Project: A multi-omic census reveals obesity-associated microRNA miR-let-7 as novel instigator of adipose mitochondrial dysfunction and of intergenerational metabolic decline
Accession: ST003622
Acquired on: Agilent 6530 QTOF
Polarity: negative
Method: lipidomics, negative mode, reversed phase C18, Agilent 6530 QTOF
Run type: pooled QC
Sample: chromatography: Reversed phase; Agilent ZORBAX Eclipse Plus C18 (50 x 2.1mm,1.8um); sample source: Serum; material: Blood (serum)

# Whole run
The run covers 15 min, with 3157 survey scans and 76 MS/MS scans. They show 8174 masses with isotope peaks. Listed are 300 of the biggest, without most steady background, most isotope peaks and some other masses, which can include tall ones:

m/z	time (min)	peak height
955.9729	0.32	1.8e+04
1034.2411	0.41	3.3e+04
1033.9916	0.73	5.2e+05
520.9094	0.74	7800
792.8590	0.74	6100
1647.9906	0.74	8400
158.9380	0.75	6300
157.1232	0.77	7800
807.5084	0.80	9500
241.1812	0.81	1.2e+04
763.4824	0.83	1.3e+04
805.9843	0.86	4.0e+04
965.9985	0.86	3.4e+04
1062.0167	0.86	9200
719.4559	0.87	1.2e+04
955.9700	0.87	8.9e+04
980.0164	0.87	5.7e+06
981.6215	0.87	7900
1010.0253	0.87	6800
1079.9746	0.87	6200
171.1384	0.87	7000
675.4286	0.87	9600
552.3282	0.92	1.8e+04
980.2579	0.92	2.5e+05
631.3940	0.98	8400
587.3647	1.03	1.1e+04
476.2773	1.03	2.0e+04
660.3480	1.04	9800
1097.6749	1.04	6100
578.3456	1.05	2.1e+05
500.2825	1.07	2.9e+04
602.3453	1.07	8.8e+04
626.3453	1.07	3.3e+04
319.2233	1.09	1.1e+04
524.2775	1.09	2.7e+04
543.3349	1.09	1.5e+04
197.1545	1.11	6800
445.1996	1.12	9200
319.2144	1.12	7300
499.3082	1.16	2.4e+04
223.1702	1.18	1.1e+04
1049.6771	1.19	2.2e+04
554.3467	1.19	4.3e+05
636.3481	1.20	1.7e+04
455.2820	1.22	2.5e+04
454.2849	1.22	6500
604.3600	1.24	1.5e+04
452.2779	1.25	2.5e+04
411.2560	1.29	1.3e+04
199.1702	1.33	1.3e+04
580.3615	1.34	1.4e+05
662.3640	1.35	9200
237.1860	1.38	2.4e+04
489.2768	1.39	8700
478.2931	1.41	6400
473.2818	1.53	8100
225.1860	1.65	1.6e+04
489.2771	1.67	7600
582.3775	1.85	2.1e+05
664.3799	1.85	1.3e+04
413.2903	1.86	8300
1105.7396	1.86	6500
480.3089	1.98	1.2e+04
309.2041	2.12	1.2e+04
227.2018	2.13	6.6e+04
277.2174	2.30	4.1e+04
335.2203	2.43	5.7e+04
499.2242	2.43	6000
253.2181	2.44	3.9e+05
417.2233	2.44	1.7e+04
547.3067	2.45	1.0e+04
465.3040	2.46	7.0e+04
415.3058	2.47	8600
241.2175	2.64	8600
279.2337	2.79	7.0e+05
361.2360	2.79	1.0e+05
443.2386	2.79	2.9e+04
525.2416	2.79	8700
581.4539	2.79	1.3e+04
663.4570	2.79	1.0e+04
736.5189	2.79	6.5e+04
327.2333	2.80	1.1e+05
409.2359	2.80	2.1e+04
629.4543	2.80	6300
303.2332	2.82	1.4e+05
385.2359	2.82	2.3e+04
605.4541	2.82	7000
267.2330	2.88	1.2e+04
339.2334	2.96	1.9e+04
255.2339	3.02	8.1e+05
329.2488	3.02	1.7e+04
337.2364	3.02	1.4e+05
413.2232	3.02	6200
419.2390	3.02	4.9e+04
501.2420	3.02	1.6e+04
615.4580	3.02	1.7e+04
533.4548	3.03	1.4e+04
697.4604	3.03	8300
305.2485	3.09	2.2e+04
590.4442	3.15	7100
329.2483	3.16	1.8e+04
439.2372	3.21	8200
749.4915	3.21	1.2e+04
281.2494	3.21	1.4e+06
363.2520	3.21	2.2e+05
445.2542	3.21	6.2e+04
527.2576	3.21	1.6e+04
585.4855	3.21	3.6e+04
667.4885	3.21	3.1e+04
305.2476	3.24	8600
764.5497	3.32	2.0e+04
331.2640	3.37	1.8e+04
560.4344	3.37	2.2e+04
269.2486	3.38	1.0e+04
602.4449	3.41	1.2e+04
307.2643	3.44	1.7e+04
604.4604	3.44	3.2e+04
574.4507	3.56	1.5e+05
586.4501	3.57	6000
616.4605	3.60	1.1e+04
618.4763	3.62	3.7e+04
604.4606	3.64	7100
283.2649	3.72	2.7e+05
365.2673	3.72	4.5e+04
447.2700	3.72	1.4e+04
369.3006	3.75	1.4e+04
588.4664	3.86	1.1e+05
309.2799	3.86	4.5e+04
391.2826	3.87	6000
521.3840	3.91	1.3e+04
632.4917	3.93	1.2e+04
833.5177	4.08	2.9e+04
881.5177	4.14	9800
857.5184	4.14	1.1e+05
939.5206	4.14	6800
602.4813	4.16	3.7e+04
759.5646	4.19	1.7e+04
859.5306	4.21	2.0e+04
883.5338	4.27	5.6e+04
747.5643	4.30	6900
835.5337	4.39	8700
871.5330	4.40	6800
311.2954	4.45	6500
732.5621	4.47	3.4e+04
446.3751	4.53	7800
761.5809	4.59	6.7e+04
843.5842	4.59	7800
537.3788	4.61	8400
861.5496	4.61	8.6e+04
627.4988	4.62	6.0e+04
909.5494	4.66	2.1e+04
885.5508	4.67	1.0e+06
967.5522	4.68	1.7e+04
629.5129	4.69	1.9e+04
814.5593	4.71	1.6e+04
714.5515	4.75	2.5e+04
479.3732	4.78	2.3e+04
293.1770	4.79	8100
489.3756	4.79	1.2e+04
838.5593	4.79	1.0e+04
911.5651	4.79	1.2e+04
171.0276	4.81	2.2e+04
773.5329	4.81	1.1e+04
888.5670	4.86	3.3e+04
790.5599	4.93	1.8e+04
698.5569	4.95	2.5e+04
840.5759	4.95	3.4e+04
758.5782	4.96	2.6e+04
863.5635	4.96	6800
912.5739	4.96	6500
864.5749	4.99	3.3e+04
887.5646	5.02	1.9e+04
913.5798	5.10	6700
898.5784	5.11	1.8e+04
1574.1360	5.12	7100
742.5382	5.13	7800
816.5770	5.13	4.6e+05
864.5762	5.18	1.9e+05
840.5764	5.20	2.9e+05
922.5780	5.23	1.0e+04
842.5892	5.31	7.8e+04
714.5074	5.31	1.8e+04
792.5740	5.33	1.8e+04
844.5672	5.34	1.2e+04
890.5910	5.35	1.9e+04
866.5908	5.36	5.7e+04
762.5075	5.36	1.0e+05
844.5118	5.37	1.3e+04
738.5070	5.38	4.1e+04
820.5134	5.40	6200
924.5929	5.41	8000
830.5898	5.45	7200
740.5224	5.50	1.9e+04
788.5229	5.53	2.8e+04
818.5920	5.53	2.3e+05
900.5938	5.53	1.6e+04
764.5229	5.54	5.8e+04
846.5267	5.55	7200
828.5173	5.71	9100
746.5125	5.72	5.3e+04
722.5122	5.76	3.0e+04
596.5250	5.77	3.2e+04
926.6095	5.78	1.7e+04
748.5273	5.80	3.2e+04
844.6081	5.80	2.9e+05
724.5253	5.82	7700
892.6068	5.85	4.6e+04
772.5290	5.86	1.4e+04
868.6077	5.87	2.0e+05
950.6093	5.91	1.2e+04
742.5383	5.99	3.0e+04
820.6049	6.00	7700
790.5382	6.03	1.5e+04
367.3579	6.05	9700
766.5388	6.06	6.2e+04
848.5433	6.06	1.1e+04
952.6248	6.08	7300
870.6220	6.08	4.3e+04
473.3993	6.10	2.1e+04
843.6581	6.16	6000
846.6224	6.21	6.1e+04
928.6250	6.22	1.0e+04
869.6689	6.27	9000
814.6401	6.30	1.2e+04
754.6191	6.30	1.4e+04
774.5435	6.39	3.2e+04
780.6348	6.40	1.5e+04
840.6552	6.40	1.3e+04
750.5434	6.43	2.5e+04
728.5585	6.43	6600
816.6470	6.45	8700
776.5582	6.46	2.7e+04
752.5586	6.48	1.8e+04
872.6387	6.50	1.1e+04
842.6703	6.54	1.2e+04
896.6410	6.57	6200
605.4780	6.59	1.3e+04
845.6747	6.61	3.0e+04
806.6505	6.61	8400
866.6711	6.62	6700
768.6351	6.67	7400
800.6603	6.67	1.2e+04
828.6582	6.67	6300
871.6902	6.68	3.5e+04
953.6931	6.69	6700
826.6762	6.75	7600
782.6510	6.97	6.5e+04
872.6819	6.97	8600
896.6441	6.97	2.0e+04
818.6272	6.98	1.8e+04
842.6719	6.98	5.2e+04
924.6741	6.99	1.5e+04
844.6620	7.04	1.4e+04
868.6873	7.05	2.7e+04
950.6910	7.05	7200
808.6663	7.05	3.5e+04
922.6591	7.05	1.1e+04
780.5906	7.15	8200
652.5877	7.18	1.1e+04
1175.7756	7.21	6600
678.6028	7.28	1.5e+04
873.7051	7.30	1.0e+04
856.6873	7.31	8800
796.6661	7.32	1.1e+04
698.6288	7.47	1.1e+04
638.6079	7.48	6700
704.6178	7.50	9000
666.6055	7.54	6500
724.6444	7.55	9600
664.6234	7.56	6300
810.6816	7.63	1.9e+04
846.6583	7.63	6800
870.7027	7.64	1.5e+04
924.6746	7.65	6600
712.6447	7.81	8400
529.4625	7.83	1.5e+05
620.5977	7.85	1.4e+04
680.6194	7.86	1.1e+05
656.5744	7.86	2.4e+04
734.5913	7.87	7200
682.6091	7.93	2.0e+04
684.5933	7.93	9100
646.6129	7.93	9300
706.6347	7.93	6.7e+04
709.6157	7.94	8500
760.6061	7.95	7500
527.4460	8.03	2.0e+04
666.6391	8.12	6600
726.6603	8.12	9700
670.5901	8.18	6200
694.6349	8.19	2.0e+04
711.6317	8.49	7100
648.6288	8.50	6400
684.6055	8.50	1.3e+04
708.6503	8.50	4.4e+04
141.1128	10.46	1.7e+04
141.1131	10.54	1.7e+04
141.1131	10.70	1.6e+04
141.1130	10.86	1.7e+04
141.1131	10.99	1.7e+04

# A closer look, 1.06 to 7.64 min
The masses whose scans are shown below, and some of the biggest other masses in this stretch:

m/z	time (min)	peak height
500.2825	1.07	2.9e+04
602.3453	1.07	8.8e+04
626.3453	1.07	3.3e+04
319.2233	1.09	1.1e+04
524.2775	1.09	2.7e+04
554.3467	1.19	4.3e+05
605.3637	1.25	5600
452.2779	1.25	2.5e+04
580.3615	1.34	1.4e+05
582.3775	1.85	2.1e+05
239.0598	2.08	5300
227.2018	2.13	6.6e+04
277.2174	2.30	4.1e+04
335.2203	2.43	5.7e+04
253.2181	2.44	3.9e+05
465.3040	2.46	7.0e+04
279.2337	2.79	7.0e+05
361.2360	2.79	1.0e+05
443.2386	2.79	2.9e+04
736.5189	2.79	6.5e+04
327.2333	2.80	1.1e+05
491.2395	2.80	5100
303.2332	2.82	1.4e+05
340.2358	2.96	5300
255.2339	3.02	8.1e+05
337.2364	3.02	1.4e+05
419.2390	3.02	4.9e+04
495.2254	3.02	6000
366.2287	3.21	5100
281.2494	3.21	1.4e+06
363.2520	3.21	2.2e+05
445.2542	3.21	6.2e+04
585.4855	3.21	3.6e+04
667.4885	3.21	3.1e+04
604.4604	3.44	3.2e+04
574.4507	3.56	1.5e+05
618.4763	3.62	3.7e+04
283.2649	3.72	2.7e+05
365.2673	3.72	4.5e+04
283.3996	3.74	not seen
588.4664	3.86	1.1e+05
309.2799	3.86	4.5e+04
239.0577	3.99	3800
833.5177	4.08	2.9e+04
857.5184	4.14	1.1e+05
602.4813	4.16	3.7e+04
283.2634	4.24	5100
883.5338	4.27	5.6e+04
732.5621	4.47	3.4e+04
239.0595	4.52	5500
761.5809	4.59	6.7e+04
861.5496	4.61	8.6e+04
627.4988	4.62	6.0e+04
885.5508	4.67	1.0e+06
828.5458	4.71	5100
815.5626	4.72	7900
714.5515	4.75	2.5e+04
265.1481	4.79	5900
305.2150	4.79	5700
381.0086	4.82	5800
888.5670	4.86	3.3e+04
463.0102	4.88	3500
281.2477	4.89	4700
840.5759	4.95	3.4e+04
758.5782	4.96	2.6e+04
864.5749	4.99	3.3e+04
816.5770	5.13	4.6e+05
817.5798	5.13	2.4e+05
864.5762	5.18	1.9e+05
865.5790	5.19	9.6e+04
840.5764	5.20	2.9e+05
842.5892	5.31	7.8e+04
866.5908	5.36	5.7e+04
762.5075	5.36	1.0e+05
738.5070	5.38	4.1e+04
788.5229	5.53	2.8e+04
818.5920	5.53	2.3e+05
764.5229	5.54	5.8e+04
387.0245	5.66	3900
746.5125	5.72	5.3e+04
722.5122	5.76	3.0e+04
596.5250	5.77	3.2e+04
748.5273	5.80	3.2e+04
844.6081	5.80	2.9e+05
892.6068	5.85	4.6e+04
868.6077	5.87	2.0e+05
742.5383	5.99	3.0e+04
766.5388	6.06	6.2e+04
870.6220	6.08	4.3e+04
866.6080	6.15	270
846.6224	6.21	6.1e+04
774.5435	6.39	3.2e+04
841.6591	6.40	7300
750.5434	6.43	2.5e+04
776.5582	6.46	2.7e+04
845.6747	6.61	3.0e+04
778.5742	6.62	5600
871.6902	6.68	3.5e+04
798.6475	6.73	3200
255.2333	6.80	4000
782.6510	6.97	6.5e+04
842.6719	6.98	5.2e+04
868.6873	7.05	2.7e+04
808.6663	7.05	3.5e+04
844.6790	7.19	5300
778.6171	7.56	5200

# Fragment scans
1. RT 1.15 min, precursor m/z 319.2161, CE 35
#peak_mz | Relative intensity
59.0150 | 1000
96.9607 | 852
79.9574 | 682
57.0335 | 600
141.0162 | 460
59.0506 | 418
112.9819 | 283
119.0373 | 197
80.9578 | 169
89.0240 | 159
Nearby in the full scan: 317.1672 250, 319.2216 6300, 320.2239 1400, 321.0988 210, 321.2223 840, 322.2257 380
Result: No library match. No formula scored well. By mass alone: 89.0240 C3H5O3-, 59.0506 C3H7O-, 59.0150 C2H3O2-, 57.0335 C3H5O-.

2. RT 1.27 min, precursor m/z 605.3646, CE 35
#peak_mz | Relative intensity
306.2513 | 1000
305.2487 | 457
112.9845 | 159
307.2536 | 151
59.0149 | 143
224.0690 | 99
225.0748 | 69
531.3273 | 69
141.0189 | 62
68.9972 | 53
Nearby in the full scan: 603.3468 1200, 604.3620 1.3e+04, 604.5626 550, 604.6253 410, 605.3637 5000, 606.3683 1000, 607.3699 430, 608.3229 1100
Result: Best ion formula, uncertain: C30H55NO9P-. What was isolated is the M+1 isotope of that ion.

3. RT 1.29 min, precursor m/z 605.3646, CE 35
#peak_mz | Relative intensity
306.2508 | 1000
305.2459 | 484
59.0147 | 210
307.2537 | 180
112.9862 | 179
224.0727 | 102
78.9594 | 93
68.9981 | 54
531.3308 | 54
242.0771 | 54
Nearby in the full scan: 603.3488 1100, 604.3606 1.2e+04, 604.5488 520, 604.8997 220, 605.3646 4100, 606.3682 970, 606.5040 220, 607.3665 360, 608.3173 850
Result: Probably LPC 20:3, C28H52NO7P, as [M+CH3COO]-. What was isolated is the M+1 isotope of that ion. Confidence 0.81.

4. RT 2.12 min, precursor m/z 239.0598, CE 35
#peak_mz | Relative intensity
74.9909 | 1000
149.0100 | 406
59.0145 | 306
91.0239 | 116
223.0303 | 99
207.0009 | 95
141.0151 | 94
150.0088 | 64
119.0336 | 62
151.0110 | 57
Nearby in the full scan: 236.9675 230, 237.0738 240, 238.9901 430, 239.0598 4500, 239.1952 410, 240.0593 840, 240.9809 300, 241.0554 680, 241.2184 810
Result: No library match. Tentative formulas, best first: C9H11N4O2S- 0.78. If right, neutral C9H12N4O2S, [M-H]-. Assuming C9H11N4O2S-: fragments: 223.0303 C8H7N4O2S-, 74.9909 C2H3OS-, 59.0145 C2H3O2-.

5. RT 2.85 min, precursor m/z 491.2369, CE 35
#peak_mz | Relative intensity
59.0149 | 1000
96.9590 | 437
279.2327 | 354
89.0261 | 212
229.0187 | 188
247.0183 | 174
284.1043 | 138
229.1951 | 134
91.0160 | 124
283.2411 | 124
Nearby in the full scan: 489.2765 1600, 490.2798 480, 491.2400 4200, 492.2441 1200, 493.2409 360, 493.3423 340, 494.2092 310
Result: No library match. No formula scored well. By mass alone: 59.0149 C2H3O2-.

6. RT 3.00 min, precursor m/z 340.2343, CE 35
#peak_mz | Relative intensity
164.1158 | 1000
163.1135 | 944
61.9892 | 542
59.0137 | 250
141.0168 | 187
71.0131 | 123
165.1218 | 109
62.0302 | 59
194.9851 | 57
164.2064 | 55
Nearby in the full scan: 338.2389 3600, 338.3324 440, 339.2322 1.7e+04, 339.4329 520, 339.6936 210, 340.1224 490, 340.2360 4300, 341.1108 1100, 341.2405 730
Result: Best ion formula, uncertain: C23H31O2-. What was isolated is the M+1 isotope of that ion.

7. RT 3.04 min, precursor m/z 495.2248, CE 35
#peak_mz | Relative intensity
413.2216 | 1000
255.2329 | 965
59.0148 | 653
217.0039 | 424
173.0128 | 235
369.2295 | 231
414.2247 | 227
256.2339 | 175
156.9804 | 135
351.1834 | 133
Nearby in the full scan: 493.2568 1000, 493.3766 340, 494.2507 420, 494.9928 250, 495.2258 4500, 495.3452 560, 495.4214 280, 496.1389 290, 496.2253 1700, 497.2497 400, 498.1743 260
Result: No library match. No formula scored well. By mass alone: 59.0148 C2H3O2-.

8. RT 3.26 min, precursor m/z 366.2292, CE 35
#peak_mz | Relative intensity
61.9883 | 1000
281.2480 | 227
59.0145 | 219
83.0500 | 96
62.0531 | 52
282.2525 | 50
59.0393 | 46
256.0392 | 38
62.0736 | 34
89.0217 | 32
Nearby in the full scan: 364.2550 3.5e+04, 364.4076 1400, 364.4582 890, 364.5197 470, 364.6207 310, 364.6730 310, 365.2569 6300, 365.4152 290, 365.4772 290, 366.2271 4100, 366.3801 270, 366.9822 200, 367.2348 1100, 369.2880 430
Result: Best ion formula, uncertain: C20H32NO5-. Confidence 0.57.
Annotated peaks:
83.0500 C5H7O-
59.0145 C2H3O2-

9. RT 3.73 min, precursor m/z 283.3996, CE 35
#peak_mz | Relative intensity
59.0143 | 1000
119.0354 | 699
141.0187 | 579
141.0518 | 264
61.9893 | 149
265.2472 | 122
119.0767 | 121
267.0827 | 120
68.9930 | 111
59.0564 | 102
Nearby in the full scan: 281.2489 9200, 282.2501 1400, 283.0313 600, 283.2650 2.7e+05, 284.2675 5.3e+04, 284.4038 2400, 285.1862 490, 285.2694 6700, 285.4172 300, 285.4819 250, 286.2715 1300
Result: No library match. No formula scored well. By mass alone: 59.0143 C2H3O2-.

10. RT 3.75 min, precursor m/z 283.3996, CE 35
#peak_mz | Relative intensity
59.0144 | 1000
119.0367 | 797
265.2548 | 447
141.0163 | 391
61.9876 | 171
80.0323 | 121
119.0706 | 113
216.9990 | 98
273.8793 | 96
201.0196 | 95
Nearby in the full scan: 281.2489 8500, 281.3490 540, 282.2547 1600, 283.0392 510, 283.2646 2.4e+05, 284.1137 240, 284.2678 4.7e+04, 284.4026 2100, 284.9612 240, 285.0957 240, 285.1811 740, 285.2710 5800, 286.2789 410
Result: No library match. No formula scored well. By mass alone: 59.0144 C2H3O2-.

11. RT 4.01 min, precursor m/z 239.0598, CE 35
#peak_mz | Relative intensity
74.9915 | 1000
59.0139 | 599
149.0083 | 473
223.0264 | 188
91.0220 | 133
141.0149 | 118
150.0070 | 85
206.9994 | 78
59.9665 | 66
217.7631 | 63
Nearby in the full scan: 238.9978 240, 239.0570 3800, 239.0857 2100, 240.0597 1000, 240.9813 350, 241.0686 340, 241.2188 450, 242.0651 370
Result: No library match. Tentative formulas, best first: C8H15O6S- 0.11. By mass alone: 59.0139 C2H3O2-.

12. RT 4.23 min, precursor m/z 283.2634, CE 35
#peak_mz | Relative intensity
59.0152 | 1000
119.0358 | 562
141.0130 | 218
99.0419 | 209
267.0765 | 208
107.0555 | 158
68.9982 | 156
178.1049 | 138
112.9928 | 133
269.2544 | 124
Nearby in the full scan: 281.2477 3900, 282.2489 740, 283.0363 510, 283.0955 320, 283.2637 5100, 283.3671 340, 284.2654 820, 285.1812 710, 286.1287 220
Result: Best ion formula, uncertain: C18H35O2-. Much of the strong signal is not assigned to this ion.

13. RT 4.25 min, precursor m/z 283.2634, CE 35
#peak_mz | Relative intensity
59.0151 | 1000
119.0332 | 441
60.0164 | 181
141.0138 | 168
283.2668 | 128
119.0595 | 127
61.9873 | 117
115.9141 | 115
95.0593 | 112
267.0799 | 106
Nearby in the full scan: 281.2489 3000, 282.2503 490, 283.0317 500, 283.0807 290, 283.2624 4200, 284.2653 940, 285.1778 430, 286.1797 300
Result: Best ion formula, uncertain: C18H35O2-. Much of the strong signal is not assigned to this ion.

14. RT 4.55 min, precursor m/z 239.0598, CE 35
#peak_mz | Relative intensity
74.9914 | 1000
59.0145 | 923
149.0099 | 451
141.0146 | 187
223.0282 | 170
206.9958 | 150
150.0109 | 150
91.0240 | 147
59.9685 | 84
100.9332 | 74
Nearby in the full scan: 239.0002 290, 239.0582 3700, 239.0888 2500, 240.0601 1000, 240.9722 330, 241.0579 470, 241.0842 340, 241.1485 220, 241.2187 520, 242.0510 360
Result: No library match. Tentative formulas, best first: C9H11N4O2S- 0.50. If right, neutral C9H12N4O2S, [M-H]-. Assuming C9H11N4O2S-: assigned ions: 223.0282 C8H7N4O2S-, 74.9914 C2H3OS-, 59.0145 C2H3O2-.

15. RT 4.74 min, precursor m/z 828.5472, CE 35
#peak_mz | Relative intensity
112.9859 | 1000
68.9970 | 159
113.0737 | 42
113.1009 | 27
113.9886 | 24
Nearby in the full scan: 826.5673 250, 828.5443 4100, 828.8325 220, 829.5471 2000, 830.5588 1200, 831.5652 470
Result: Probably HexCer 34:1;O3, C40H77NO9, as [M+CF3COO]-. Another ion of the same compound would help confirm this. Confidence 0.87.
Annotated peaks:
112.9859 C2F3O2-

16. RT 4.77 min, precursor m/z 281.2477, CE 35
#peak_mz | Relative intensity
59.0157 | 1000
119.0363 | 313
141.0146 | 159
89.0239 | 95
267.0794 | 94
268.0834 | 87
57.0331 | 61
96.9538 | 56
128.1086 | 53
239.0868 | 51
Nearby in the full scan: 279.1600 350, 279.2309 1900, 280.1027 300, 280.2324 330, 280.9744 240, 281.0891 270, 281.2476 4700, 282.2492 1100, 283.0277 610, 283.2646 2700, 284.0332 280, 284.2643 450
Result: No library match. No formula scored well. By mass alone: 57.0331 C3H5O-.

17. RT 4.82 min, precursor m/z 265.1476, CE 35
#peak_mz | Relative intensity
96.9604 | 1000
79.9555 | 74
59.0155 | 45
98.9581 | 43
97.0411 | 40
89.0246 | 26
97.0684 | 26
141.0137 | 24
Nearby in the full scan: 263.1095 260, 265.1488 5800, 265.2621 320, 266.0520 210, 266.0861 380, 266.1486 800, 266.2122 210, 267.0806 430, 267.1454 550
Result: [M-H]- of C12H26O4S; probably Dodecyl sulfate, CCCCCCCCCCCCOS(=O)(=O)O or a near isomer. Confidence 0.74. Class: Organic sulfuric acids and derivatives. A better scan would help confirm this.
Annotated peaks:
96.9604 HO4S-

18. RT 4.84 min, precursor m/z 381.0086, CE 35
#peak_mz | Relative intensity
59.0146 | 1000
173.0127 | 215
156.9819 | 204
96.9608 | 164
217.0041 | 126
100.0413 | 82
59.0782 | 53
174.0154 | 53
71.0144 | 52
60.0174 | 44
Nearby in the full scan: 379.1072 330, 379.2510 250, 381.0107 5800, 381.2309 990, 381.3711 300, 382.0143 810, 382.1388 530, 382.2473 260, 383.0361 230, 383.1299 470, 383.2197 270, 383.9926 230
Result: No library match. No formula scored well. By mass alone: 100.0413 C4H6NO2-, 71.0144 C3H3O2-, 59.0146 C2H3O2-.

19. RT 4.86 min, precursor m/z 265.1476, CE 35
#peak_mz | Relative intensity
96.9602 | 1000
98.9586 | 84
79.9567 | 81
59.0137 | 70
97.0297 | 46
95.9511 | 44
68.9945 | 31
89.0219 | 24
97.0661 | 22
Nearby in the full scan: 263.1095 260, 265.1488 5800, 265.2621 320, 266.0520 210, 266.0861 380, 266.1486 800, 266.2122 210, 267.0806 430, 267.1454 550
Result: [M-H]- of C12H26O4S; probably Dodecyl sulfate, CCCCCCCCCCCCOS(=O)(=O)O or a near isomer. Confidence 0.76. Class: Organic sulfuric acids and derivatives.
Annotated peaks:
97.0297 C5H5O2-
96.9602 HO4S-
59.0137 C2H3O2-

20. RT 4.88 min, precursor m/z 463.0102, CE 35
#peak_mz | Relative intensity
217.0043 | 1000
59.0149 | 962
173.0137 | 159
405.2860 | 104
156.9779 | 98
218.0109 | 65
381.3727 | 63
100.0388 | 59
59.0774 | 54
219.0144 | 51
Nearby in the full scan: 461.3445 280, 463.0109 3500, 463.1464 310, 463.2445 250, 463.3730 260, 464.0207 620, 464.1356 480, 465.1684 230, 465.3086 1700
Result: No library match. Tentative formulas, best first: C11H17N2O14P2- 0.12. By mass alone: 59.0149 C2H3O2-.

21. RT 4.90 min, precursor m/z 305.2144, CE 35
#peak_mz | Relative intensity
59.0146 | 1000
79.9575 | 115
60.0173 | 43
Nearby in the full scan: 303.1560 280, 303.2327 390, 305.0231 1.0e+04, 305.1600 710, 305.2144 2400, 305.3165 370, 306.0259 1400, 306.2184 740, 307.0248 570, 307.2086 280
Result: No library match. Tentative formulas, best first: C16H33O3S- 0.78. If right, neutral C16H34O3S, [M-H]-. By mass alone: 59.0146 C2H3O2-. The spectrum may be mixed.

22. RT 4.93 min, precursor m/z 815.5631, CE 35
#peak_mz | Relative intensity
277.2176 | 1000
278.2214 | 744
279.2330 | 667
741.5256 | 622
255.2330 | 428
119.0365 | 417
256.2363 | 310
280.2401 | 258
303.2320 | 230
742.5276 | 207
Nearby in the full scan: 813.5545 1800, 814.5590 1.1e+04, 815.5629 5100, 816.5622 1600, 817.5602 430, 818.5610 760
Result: Probably PC 34:3, C42H78NO8P, as [M+CH3COO]-. What was isolated is the M+1 isotope of that ion. Confidence 0.86.

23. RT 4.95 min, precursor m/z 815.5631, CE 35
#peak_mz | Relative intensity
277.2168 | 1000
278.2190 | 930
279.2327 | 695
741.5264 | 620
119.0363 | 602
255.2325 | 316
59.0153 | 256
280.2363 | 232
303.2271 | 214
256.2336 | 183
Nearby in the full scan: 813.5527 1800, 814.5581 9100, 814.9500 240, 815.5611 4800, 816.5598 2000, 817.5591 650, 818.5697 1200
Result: Probably PC 34:3, C42H78NO8P, as [M+CH3COO]-. What was isolated is the M+1 isotope of that ion. Confidence 0.85.

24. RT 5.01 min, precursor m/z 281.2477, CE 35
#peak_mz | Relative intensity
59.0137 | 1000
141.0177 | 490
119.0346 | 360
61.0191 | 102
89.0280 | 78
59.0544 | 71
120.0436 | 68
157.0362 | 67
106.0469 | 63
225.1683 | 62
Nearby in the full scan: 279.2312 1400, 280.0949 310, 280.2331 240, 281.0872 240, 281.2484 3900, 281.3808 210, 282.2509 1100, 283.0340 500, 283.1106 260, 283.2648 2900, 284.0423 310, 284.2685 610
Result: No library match. No formula scored well. By mass alone: 59.0137 C2H3O2-.

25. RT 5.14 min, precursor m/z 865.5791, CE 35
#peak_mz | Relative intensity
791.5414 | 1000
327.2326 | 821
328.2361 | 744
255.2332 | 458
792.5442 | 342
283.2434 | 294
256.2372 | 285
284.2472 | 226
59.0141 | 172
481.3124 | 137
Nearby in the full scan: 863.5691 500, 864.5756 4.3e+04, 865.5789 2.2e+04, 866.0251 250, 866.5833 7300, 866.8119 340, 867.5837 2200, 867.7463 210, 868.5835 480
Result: Best ion formula, uncertain: C45H86O13P-. Confidence 0.83. Class: Glycerophospholipids.
Annotated peaks:
791.5414 C42H80O11P- (loss of C3H6O2)
481.3124 C27H45O7-
283.2434 C21H31-
255.2332 C16H31O2-
59.0141 C2H3O2-

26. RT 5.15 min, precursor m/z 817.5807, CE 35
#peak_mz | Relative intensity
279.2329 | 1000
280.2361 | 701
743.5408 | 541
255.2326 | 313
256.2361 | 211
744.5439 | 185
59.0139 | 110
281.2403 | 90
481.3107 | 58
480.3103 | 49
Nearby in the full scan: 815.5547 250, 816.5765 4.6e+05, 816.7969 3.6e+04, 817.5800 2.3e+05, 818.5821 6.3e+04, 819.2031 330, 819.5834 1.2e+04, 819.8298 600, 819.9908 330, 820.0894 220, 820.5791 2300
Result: Probably PC 34:2, C42H80NO8P, as [M+CH3COO]-. What was isolated is the M+1 isotope of that ion. Confidence 0.89.

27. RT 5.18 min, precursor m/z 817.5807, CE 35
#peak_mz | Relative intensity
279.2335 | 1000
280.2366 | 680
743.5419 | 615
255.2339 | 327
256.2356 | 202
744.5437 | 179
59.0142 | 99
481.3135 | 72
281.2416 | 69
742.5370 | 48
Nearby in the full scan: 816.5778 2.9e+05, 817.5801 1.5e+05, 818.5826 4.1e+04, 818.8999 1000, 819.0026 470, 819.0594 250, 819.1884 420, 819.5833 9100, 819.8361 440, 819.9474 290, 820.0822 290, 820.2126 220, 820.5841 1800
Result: Probably PC 34:2, C42H80NO8P, as [M+CH3COO]-. What was isolated is the M+1 isotope of that ion. Confidence 0.88.

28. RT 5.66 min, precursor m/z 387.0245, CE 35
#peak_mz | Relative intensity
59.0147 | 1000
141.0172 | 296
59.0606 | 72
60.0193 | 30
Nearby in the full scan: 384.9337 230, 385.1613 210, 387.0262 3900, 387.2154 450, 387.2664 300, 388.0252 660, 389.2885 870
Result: Likely salt cluster ion: C10H15O10Na4-. Confidence 0.80.

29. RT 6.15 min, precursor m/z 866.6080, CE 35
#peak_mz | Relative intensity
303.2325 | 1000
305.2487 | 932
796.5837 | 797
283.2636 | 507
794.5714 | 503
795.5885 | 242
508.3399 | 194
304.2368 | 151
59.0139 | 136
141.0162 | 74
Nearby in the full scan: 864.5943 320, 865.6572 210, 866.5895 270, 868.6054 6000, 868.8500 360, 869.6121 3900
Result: The ion is C45H89NO12P-. Another ion of the same compound would help confirm this. Confidence 0.98.
Annotated peaks:
508.3399 C25H51NO7P-
305.2487 C20H33O2-
303.2325 C20H31O2-
283.2636 C18H35O2-
59.0139 C2H3O2-

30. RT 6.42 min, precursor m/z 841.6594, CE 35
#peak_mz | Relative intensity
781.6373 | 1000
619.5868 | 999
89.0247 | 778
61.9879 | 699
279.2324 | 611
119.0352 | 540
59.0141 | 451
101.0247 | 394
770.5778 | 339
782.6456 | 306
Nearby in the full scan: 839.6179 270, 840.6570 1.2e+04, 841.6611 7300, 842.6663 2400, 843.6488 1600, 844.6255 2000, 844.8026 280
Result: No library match. No formula scored well. Losses from the precursor: C2H4O2 to 781.6373. By mass alone: 101.0247 C4H5O3-, 89.0247 C3H5O3-, 59.0141 C2H3O2-.

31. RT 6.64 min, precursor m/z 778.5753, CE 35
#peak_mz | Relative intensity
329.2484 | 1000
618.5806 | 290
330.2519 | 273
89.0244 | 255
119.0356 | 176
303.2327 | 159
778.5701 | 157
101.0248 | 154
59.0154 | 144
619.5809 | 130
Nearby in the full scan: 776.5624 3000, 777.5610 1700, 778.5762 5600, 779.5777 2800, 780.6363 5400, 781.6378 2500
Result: Likely formula C45H82NO7P ([M-H]-, ion C45H81NO7P-). Confidence 0.97. Class: Glycerophospholipids.
Annotated peaks:
778.5701 precursor
619.5809 C44H75O-
329.2484 C22H33O2-
303.2327 C20H31O2-
119.0356 C4H7O4-
101.0248 C4H5O3-
89.0244 C3H5O3-
59.0154 C2H3O2-

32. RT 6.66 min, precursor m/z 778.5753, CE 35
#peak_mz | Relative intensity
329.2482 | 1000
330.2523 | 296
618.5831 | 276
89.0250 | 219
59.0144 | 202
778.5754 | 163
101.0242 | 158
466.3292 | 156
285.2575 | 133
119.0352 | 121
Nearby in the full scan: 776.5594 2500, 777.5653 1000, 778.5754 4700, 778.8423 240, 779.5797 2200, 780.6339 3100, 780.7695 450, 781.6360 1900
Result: Likely formula C45H82NO7P ([M-H]-, ion C45H81NO7P-). Confidence 0.97.
Annotated peaks:
778.5754 precursor
618.5831 C40H76NO3-
466.3292 C23H49NO6P-
329.2482 C22H33O2-
285.2575 C21H33-
119.0352 C4H7O4-
101.0242 C4H5O3-
89.0250 C3H5O3-
59.0144 C2H3O2-

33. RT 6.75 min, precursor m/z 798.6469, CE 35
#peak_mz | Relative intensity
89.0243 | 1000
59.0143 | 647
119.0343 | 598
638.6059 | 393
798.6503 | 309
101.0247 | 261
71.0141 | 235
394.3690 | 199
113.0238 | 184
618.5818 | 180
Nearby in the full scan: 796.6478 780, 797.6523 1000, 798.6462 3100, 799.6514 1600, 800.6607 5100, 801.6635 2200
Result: Probably HexCer 40:1;O3, C46H89NO9, as [M-H]-. Confidence 0.88.
Annotated peaks:
798.6503 precursor
638.6059 C40H80NO4-
618.5818 C40H76NO3-
394.3690 C25H48NO2-
119.0343 C4H7O4-
113.0238 C5H5O3-
101.0247 C4H5O3-
89.0243 C3H5O3-
71.0141 C3H3O2-
59.0143 C2H3O2-

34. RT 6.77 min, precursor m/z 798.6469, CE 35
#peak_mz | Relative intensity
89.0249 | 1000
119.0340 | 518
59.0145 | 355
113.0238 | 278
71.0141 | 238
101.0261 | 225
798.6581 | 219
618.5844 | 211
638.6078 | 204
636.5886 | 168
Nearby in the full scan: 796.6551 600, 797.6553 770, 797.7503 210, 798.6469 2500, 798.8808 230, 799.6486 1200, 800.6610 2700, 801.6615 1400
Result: Probably HexCer 40:1;O3, C46H89NO9, as [M-H]-. Confidence 0.88.
Annotated peaks:
638.6078 C40H80NO4-
636.5886 C40H78NO4-
618.5844 C40H76NO3-
119.0340 C4H7O4-
113.0238 C5H5O3-
89.0249 C3H5O3-
71.0141 C3H3O2-
59.0145 C2H3O2-

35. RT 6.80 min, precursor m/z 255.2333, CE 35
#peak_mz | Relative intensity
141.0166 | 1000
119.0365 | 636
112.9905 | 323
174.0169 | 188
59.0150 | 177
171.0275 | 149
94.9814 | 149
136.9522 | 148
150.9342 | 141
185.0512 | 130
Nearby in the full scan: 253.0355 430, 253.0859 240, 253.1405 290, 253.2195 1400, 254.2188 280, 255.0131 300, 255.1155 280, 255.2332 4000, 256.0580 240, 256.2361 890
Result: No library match. No formula scored well. By mass alone: 59.0150 C2H3O2-.

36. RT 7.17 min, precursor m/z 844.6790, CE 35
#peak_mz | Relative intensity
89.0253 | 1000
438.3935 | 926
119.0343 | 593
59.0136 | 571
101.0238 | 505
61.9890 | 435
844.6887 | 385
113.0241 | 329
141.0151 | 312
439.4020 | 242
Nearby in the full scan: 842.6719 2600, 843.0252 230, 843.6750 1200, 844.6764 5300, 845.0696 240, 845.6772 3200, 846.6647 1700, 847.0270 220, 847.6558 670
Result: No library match. No formula scored well. By mass alone: 59.0136 C2H3O2-.

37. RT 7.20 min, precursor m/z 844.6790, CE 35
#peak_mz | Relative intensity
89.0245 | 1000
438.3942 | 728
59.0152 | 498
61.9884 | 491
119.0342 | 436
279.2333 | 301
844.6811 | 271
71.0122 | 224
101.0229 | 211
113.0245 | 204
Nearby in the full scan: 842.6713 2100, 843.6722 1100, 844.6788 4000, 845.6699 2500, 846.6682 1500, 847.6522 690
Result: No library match. No formula scored well. By mass alone: 113.0245 C5H5O3-, 89.0245 C3H5O3-, 59.0152 C2H3O2-.

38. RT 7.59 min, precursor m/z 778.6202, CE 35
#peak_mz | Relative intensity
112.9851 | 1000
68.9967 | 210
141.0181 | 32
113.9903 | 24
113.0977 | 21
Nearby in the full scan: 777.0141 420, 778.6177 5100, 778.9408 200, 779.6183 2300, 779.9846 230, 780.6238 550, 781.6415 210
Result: Best ion formula, uncertain: C44H83F3NO6-. Another ion of the same compound would help confirm this. Confidence 0.72.
Annotated peaks:
112.9851 C2F3O2-

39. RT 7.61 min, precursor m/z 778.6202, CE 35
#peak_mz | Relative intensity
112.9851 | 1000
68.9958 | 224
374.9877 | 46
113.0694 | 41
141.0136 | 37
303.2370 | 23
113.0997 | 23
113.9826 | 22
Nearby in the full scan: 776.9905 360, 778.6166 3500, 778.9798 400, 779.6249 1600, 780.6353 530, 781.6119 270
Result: A weak lead: Cer 42:1;O3, C42H83NO4, [M+CF3COO]-. Another ion of the same compound would help confirm this. Confidence 0.55.
Annotated peaks:
112.9851 C2F3O2-
68.9958 CF3-

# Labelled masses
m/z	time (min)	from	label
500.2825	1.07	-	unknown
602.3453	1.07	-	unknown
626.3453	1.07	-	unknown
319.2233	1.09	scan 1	unknown
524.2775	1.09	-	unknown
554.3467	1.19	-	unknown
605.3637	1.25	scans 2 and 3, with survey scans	probably an isotope peak of 604.3600
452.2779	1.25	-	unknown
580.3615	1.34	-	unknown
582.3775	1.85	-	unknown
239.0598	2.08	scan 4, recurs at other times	unknown (perhaps background, or a peak's tail)
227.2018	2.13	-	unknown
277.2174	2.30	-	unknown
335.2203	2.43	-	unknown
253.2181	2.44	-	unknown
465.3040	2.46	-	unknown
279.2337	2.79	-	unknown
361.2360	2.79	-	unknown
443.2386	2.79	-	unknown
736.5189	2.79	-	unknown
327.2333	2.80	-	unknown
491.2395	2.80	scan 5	unknown
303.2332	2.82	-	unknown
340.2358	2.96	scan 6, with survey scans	probably an isotope peak of 339.2334
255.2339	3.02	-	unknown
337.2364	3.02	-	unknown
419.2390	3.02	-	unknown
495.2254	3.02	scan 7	unknown
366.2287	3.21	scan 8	tentatively C20H32NO5-
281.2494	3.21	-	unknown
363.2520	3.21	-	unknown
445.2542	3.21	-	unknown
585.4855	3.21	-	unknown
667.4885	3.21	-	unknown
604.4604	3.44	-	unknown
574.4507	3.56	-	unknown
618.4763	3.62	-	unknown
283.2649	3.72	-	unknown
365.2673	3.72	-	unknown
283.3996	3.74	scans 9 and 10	unknown
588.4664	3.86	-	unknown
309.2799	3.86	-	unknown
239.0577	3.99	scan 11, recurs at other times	unknown (perhaps background, or a peak's tail)
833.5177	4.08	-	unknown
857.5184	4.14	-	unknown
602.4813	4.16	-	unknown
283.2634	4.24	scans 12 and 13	tentatively C18H35O2- (the spectrum may be mixed)
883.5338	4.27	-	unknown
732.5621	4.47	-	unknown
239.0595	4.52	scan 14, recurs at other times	unknown (perhaps background, or a peak's tail)
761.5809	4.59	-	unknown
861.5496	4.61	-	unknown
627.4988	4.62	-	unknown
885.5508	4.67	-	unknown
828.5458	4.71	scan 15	likely HexCer 34:1;O3, C40H77NO9 [M+CF3COO]-
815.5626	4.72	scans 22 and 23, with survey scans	probably an isotope peak of 814.5593
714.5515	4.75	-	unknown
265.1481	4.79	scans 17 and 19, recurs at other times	likely Dodecyl sulfate or an isomer, C12H26O4S [M-H]-, usually a lab contaminant (perhaps background, or a peak's tail)
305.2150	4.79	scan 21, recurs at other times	unknown (perhaps background, or a peak's tail)
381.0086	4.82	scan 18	unknown
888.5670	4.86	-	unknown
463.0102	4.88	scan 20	unknown
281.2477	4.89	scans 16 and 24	unknown
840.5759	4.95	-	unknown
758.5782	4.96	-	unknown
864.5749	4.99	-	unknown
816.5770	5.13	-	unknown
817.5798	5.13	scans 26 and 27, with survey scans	probably an isotope peak of 816.5770
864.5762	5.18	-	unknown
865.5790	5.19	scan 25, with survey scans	probably an isotope peak of 864.5762, and not the ion that its scan alone suggests
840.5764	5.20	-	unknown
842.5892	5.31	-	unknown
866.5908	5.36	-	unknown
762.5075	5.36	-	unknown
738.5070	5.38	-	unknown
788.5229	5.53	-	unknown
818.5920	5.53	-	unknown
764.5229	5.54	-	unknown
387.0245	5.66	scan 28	probably a salt cluster ion
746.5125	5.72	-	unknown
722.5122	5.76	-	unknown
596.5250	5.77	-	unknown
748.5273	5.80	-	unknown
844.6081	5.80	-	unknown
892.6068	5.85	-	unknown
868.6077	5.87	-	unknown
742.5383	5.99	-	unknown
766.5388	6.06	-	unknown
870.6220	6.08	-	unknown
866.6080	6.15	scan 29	probably C45H89NO12P-
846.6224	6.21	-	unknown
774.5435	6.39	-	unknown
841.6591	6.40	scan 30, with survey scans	probably an isotope peak of 840.6552
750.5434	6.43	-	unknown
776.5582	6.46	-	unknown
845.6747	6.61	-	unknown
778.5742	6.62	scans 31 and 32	probably C45H82NO7P [M-H]-
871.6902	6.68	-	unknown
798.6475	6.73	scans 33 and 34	likely HexCer 40:1;O3, C46H89NO9 [M-H]-
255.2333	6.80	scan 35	unknown
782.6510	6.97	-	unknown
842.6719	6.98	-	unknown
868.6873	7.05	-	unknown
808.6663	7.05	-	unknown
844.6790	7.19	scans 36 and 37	unknown
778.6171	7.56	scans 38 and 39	tentatively Cer 42:1;O3, C42H83NO4 [M+CF3COO]-